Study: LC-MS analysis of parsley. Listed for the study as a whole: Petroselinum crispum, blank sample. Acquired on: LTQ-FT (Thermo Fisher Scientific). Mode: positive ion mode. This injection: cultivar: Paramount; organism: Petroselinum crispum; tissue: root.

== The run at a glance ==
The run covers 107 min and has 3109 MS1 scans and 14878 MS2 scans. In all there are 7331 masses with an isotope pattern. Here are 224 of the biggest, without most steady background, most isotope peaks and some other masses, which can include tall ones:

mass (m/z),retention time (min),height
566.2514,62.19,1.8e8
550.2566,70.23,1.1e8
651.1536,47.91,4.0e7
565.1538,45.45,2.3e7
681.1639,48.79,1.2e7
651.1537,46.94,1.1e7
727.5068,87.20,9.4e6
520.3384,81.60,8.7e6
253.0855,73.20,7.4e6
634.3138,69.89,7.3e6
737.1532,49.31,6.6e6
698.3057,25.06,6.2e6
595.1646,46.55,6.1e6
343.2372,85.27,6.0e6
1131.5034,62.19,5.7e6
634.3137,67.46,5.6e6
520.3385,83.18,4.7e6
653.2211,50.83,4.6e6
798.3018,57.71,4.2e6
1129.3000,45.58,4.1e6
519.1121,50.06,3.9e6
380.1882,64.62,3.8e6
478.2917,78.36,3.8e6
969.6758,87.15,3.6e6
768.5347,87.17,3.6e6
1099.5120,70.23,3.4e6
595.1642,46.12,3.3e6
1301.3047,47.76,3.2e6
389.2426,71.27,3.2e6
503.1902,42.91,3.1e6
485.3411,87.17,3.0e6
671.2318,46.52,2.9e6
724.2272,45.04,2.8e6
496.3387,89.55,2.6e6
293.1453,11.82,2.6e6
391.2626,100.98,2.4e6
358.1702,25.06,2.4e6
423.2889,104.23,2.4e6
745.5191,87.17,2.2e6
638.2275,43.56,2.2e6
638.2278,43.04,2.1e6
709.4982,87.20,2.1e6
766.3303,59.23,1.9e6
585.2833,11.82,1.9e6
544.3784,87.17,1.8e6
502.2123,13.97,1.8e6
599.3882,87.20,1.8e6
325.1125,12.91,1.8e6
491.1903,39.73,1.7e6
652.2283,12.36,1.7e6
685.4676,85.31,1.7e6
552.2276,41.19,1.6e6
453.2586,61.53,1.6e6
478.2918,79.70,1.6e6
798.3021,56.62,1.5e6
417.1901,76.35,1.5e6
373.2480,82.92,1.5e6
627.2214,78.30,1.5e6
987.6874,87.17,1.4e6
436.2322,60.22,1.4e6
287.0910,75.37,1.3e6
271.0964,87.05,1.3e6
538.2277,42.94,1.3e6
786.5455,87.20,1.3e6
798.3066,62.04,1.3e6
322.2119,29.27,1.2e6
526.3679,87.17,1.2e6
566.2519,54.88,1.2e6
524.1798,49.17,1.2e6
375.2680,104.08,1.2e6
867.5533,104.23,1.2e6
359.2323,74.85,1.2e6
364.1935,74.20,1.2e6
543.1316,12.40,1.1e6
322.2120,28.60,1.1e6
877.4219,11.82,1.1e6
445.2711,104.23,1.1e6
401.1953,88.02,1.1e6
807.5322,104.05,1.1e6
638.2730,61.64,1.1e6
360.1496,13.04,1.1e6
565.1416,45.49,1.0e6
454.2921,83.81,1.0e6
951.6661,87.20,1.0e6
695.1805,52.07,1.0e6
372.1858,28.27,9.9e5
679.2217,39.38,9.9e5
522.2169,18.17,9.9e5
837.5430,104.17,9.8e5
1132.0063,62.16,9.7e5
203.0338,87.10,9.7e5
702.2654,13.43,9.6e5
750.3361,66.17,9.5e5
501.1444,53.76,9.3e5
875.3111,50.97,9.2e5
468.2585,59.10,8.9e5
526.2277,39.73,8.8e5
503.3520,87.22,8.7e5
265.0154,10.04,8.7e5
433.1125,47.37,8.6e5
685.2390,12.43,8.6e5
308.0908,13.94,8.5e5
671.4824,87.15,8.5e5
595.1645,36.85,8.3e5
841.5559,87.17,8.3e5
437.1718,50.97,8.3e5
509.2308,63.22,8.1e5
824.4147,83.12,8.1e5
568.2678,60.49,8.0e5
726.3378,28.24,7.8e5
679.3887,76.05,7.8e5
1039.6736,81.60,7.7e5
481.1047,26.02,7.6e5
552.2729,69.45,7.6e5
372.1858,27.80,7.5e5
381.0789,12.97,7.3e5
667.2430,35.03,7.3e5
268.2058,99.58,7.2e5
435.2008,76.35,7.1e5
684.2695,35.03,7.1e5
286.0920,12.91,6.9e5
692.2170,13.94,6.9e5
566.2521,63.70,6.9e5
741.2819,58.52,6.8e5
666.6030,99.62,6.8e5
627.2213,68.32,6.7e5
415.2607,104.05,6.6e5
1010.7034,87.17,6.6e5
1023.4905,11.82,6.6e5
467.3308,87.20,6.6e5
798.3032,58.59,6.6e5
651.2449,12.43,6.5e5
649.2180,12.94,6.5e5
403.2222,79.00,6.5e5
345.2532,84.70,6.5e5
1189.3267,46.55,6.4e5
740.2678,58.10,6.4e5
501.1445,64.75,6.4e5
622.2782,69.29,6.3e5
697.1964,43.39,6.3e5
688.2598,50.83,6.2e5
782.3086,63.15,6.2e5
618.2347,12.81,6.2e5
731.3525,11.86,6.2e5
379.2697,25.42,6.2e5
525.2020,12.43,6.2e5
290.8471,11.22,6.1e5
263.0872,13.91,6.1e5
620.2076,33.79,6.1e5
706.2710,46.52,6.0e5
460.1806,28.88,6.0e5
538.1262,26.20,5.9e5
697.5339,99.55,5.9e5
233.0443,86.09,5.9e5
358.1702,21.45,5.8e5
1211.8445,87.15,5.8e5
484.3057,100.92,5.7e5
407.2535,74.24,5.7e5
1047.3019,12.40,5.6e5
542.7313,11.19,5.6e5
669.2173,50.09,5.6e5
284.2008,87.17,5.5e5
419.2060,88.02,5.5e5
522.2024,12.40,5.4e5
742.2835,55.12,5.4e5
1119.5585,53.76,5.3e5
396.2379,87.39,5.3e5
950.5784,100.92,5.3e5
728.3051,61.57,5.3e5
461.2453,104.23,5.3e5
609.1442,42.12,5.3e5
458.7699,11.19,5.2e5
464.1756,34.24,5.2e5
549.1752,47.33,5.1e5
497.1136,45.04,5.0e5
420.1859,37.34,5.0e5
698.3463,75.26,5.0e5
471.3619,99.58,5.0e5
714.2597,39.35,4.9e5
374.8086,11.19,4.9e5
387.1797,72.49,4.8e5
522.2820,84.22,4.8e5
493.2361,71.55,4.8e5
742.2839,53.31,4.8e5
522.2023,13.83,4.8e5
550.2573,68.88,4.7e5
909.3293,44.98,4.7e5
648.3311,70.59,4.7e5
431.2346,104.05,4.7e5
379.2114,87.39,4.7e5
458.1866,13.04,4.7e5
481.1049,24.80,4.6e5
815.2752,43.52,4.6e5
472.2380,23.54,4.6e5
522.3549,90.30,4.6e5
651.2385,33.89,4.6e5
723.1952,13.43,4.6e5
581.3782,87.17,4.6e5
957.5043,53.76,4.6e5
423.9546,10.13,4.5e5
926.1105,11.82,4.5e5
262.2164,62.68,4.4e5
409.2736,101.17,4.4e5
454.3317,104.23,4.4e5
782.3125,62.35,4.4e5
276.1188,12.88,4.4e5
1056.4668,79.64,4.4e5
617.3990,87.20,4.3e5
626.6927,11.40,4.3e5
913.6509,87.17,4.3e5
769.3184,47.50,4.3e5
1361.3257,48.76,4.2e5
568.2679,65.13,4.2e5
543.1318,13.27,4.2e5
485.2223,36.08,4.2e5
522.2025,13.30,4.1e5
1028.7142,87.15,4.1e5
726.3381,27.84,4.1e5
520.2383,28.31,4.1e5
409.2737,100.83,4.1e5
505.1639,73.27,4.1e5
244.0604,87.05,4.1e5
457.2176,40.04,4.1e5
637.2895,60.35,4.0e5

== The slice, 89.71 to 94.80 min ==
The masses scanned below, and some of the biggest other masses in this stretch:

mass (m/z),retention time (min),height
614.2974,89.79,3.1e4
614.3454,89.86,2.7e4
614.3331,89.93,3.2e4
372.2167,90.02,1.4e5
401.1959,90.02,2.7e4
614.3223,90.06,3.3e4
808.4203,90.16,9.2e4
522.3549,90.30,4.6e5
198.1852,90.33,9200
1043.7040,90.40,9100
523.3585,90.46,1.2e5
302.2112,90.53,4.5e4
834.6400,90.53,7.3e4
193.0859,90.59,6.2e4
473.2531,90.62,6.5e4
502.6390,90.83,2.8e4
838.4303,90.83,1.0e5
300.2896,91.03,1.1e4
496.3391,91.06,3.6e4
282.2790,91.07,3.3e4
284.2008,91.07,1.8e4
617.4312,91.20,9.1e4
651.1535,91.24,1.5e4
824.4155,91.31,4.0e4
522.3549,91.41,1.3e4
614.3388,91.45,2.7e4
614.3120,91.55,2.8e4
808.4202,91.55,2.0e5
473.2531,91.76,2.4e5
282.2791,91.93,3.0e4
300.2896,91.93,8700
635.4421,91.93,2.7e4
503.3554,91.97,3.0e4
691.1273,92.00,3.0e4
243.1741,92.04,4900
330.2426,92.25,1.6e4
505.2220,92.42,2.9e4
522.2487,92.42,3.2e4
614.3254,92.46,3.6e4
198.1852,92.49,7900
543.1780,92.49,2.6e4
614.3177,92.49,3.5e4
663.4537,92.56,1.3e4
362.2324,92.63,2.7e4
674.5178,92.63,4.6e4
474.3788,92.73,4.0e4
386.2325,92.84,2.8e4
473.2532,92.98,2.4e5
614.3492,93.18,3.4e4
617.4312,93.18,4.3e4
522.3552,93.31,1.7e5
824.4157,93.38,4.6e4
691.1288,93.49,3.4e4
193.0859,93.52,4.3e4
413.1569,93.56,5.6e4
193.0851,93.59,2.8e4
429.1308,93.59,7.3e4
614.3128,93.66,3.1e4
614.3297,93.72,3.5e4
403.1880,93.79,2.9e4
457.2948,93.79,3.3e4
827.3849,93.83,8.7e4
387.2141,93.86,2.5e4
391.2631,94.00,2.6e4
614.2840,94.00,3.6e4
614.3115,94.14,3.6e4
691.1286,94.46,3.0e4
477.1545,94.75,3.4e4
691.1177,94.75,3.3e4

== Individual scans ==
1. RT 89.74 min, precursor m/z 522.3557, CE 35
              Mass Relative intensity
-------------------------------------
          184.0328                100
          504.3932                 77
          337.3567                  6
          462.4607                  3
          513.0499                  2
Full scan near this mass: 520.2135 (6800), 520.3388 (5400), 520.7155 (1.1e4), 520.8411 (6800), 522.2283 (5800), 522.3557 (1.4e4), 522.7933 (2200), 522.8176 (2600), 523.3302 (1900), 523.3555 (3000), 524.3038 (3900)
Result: Best ion formula, uncertain: C26H53NO7P+. This scan alone may not settle the call.

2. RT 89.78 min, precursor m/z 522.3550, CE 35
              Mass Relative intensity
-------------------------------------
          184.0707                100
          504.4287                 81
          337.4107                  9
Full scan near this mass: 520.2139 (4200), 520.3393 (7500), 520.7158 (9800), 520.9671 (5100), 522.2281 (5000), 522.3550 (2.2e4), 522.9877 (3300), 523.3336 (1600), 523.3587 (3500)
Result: Best ion formula, uncertain: C26H53NO7P+.

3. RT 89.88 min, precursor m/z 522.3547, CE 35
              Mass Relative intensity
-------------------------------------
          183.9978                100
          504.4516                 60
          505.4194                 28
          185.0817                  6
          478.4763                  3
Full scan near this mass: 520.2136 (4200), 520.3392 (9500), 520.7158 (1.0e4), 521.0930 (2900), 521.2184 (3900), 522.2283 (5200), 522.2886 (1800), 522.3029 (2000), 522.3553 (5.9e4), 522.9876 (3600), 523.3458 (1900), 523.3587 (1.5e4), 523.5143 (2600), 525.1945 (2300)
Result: Best ion formula, uncertain: C26H53NO7P+. This scan alone may not settle the call. Some main peaks are unassigned, so the spectrum may be mixed.

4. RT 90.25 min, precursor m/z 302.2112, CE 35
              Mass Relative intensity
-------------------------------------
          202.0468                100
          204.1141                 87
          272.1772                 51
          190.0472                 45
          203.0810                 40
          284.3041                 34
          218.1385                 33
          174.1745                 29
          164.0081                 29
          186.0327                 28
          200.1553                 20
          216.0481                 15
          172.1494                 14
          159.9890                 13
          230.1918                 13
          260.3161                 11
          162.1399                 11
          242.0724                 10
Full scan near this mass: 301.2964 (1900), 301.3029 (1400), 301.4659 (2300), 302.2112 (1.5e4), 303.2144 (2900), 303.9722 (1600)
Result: Best ion formula, uncertain: C19H28NO2+. Some main peaks are unassigned, so the spectrum may be mixed.

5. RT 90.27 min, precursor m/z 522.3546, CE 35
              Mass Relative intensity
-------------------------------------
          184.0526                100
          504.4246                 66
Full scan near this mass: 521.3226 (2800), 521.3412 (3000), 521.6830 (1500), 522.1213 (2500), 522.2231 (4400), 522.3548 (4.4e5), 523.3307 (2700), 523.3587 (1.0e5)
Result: Best ion formula, uncertain: C26H53NO7P+. This scan alone may not settle the call. (p = 0.71)

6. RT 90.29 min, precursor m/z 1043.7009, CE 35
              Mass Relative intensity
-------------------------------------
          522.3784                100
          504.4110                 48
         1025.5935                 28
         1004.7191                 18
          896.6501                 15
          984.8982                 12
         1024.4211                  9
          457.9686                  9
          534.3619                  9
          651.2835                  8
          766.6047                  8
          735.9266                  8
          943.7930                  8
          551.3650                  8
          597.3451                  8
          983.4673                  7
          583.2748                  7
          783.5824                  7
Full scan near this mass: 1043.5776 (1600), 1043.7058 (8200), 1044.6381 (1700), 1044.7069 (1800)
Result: Best ion formula, uncertain: C52H105N2O14P2+. Another ion of the same compound would help confirm this. Some main peaks are unassigned, so the spectrum may be mixed.

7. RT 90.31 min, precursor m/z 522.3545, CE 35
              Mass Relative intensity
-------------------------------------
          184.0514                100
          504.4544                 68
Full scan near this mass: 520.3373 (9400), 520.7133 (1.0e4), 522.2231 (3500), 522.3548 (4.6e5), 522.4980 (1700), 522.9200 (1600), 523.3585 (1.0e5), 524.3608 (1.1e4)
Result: Best ion formula, uncertain: C26H53NO7P+. This scan alone may not settle the call. (p = 0.71)

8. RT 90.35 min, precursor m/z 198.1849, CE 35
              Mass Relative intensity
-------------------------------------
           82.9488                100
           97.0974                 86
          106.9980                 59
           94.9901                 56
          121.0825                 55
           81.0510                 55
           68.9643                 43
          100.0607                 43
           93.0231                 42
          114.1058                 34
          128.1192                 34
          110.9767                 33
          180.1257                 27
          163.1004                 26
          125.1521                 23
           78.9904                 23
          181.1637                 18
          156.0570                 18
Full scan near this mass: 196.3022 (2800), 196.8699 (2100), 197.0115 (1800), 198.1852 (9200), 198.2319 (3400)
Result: Best ion formula, uncertain: C12H24NO+. Some main peaks are unassigned, so the spectrum may be mixed.

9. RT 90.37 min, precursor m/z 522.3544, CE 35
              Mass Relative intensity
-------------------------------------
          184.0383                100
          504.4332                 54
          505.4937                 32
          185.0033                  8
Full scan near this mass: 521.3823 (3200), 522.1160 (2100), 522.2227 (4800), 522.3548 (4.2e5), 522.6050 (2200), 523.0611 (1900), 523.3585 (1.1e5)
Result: Best ion formula, uncertain: C26H53NO7P+. This scan alone may not settle the call.

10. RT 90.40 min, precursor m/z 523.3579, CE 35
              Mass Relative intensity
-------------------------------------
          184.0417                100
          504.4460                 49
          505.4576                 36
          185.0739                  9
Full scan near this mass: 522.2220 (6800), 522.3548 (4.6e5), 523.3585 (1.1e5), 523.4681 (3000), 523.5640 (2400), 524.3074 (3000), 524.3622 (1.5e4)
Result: Best ion formula, uncertain: C26H53NO7P+. What was isolated is the M+1 isotope of that ion.

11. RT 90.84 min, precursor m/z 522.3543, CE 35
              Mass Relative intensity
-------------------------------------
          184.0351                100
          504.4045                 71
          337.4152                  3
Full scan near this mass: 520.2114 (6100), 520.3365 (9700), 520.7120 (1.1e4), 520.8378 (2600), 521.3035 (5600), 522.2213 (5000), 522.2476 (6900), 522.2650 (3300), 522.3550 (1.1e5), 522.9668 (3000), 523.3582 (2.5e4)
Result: Best ion formula, uncertain: C26H53NO7P+. This scan alone may not settle the call.

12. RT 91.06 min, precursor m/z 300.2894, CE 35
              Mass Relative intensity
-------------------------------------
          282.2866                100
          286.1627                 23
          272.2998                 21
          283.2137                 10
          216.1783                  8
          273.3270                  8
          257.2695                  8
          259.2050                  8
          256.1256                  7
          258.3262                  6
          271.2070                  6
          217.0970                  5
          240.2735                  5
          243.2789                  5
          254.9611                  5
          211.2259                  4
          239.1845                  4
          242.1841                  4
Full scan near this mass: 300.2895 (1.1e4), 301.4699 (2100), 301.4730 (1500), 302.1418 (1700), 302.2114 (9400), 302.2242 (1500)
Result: Best ion formula, uncertain: C18H38NO2+. Some main peaks are unassigned, so the spectrum may be mixed.

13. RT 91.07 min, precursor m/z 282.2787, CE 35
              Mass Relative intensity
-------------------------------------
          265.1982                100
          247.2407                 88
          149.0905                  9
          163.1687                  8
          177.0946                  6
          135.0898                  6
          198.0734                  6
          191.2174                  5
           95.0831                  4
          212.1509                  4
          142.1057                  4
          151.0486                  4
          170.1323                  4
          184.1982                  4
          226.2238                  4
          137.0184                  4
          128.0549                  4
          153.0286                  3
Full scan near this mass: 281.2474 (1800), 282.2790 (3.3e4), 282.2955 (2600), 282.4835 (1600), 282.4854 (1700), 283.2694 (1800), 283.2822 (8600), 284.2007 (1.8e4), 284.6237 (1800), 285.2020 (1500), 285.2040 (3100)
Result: Best ion formula, uncertain: C18H36NO+. This scan alone may not settle the call. Some main peaks are unassigned, so the spectrum may be mixed.

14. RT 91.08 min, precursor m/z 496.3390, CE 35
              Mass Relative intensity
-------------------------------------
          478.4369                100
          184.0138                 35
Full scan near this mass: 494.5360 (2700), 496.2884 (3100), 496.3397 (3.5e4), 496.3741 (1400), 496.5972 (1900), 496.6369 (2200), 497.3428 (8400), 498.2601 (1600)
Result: Best ion formula, uncertain: C24H51NO7P+. This scan alone may not settle the call. Some main peaks are unassigned, so the spectrum may be mixed.

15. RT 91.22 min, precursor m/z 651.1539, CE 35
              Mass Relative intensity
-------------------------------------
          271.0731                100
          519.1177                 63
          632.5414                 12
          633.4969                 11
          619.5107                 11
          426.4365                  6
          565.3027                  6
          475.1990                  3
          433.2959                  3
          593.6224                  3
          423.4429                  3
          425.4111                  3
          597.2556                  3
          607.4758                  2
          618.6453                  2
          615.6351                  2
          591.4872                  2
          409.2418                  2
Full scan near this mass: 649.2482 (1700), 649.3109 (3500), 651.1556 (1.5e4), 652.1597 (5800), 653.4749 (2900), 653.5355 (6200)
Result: Best ion formula, uncertain: C27H32NaO17+. This scan alone may not settle the call. (p = 0.78).
Peak formulas, by exact mass: 271.0731 = C17H12NaO2+

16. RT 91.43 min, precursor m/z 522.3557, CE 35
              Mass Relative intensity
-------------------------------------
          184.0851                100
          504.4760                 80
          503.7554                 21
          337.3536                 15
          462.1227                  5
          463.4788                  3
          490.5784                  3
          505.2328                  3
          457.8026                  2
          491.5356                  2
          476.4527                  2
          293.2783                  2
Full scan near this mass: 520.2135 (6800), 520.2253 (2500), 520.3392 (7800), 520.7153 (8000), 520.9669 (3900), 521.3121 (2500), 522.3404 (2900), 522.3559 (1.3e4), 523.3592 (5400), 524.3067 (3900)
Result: Best ion formula, uncertain: C26H53NO7P+.

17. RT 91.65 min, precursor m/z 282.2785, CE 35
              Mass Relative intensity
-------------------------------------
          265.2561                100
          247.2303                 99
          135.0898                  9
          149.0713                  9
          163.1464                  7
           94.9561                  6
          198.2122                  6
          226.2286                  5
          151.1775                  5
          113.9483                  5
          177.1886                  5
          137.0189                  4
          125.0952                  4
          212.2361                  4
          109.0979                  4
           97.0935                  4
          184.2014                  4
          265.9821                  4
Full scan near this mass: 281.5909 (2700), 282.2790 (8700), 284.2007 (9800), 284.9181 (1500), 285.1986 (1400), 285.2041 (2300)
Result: Best ion formula, uncertain: C18H36NO+.

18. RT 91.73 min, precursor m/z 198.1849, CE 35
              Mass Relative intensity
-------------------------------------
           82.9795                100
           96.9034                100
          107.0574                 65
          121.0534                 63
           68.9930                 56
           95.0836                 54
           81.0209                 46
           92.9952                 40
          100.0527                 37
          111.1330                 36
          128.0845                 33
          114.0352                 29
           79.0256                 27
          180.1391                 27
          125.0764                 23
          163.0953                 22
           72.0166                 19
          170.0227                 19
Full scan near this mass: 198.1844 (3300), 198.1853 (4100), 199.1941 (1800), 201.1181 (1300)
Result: Best ion formula, uncertain: C12H24NO+. This scan alone may not settle the call. Some main peaks are unassigned, so the spectrum may be mixed.

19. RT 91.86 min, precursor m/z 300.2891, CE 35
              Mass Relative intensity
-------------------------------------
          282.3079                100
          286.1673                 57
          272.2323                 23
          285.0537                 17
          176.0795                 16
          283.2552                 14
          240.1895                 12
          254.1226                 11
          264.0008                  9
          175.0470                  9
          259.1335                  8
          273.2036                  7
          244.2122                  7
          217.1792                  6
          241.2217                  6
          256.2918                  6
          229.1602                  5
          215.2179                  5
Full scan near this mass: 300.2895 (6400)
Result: Best ion formula, uncertain: C18H38NO2+. Some main peaks are unassigned, so the spectrum may be mixed.

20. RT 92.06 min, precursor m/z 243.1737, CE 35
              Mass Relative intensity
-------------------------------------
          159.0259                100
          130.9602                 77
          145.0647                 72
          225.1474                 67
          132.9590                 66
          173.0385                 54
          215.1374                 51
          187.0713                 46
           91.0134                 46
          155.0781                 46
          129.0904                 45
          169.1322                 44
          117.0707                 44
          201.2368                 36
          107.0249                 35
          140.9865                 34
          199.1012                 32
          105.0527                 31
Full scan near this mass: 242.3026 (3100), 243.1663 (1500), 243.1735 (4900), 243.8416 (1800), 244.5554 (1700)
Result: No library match. No formula scored well.

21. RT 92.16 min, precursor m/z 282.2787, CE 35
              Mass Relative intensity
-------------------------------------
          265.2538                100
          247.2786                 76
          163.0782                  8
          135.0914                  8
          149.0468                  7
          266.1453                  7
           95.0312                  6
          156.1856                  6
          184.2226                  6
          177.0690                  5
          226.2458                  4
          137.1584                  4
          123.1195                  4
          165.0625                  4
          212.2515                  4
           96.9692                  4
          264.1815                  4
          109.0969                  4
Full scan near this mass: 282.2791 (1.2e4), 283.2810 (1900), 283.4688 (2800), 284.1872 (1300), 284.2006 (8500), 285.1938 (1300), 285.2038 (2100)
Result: The ion is C18H36NO+. (p = 0.94).
Peak formulas, by exact mass: 265.2538 = C18H33O+ (loss of NH3)

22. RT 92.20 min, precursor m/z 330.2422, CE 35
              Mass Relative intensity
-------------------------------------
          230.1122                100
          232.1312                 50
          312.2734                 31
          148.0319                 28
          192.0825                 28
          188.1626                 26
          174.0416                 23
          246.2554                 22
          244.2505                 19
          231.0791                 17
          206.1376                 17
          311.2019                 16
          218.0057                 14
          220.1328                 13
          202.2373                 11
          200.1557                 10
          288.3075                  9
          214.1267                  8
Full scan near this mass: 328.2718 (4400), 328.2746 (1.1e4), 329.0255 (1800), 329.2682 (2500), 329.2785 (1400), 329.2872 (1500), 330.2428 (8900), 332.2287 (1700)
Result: Best ion formula, uncertain: C21H32NO2+. Some main peaks are unassigned, so the spectrum may be mixed.

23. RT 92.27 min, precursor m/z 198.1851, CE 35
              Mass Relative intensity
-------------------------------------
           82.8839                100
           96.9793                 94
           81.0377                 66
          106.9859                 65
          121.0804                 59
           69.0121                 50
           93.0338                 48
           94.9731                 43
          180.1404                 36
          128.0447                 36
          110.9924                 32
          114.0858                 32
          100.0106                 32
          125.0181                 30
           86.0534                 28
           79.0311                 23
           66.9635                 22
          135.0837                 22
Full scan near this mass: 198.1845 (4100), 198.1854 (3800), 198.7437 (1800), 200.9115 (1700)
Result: Best ion formula, uncertain: C12H24NO+. Some main peaks are unassigned, so the spectrum may be mixed. The spectrum may be mixed.

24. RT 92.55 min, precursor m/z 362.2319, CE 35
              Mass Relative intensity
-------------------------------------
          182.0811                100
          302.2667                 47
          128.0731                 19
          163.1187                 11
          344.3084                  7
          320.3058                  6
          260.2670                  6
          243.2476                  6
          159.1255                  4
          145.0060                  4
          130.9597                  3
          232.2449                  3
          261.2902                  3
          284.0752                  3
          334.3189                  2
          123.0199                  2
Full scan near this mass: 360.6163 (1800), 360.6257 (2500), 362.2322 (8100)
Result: Best ion formula, uncertain: C21H32NO4+. (p = 0.73).
Peak formulas, by exact mass: 182.0811 = C9H12NO3+

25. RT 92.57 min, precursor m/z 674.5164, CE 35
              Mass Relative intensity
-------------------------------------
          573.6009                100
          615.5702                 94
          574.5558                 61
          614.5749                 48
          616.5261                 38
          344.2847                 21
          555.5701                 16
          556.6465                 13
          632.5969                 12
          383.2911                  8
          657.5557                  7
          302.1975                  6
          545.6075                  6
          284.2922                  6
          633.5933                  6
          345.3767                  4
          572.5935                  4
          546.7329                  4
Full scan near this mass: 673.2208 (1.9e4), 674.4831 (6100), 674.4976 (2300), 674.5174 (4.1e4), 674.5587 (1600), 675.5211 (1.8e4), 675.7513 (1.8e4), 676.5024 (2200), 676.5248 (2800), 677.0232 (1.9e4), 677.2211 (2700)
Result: Likely inorganic or metal-containing ion. (p = 0.65)

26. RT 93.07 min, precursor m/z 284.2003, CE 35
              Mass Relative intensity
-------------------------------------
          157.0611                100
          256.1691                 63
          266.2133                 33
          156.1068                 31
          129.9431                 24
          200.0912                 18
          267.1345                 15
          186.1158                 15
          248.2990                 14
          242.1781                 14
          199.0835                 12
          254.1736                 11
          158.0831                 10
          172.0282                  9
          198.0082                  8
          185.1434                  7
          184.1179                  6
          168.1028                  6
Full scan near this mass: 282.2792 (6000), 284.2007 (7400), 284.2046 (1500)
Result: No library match. No formula scored well. Mass differences fit C2H4 to 256.1691.

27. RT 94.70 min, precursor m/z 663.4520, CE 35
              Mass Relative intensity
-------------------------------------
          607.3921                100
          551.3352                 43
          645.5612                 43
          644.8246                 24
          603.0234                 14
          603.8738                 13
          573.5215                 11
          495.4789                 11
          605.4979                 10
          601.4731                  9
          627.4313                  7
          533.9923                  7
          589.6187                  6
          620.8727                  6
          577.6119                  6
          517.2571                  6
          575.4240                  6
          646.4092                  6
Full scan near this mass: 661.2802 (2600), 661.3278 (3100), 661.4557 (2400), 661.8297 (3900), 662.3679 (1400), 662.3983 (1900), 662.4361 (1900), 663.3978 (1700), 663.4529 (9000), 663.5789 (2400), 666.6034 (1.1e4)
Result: [M+H]+ of C42H63O4P; a weak lead is Tris(2,4-di-tert-butylphenyl)phosphate, CC(C)(C)c1ccc(OP(=O)(Oc2ccc(C(C)(C)C)cc2C(C)(C)C)Oc2ccc(C(C)(C)C)cc2C(C)(C)C)c(C(C)(C)C)c1 or something close to it. Some main peaks are unassigned, so the spectrum may be mixed.

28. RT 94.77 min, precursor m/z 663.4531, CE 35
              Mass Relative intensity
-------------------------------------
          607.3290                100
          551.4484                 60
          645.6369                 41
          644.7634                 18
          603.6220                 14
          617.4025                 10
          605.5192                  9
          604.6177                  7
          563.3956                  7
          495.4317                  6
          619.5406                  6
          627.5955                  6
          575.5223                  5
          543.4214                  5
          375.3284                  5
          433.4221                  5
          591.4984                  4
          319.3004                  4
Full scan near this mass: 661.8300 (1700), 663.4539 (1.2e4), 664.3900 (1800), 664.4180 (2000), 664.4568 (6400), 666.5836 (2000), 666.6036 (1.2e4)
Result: Best ion formula, uncertain: C42H64O4P+. This scan alone may not settle the call. Some main peaks are unassigned, so the spectrum may be mixed.

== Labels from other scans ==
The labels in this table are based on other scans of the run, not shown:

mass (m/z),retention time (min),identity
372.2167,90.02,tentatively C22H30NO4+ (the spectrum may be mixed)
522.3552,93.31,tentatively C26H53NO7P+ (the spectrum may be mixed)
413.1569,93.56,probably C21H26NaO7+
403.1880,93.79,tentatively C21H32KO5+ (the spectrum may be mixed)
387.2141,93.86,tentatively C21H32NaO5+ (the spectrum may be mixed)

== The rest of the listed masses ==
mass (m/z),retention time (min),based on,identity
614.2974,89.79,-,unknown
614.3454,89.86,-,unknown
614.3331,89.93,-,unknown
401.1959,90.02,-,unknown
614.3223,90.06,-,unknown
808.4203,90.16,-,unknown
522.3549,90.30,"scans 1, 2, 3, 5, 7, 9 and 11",tentatively C26H53NO7P+
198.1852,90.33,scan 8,tentatively C12H24NO+ (the spectrum may be mixed)
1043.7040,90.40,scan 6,tentatively C52H105N2O14P2+ (the spectrum may be mixed)
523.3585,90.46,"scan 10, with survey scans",probably an isotope peak of 522.3549
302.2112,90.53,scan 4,tentatively C19H28NO2+ (the spectrum may be mixed)
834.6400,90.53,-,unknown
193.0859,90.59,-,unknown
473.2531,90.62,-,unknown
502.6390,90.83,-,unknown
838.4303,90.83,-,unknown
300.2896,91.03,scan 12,tentatively C18H38NO2+ (the spectrum may be mixed)
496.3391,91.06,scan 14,tentatively C24H51NO7P+ (the spectrum may be mixed)
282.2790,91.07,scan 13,tentatively C18H36NO+ (the spectrum may be mixed)
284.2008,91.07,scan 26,unknown
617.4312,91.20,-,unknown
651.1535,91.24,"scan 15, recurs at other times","tentatively C27H32NaO17+ (perhaps background, or a peak's tail)"
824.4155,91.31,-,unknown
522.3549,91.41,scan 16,tentatively C26H53NO7P+
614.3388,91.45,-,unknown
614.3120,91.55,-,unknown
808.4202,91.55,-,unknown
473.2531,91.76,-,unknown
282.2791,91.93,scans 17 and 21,tentatively C18H36NO+
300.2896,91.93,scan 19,tentatively C18H38NO2+ (the spectrum may be mixed)
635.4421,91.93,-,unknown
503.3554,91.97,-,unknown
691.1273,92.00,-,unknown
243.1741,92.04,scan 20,unknown
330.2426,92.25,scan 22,tentatively C21H32NO2+ (the spectrum may be mixed)
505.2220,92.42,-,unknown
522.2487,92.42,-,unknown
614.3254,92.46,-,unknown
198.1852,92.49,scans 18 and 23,tentatively C12H24NO+ (the spectrum may be mixed)
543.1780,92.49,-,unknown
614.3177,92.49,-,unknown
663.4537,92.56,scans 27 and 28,"tentatively Tris(2,4-di-tert-butylphenyl)phosphate or an isomer, C42H63O4P [M+H]+ (the spectrum may be mixed), usually a lab contaminant"
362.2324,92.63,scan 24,tentatively C21H32NO4+
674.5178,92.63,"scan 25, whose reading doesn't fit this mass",unknown
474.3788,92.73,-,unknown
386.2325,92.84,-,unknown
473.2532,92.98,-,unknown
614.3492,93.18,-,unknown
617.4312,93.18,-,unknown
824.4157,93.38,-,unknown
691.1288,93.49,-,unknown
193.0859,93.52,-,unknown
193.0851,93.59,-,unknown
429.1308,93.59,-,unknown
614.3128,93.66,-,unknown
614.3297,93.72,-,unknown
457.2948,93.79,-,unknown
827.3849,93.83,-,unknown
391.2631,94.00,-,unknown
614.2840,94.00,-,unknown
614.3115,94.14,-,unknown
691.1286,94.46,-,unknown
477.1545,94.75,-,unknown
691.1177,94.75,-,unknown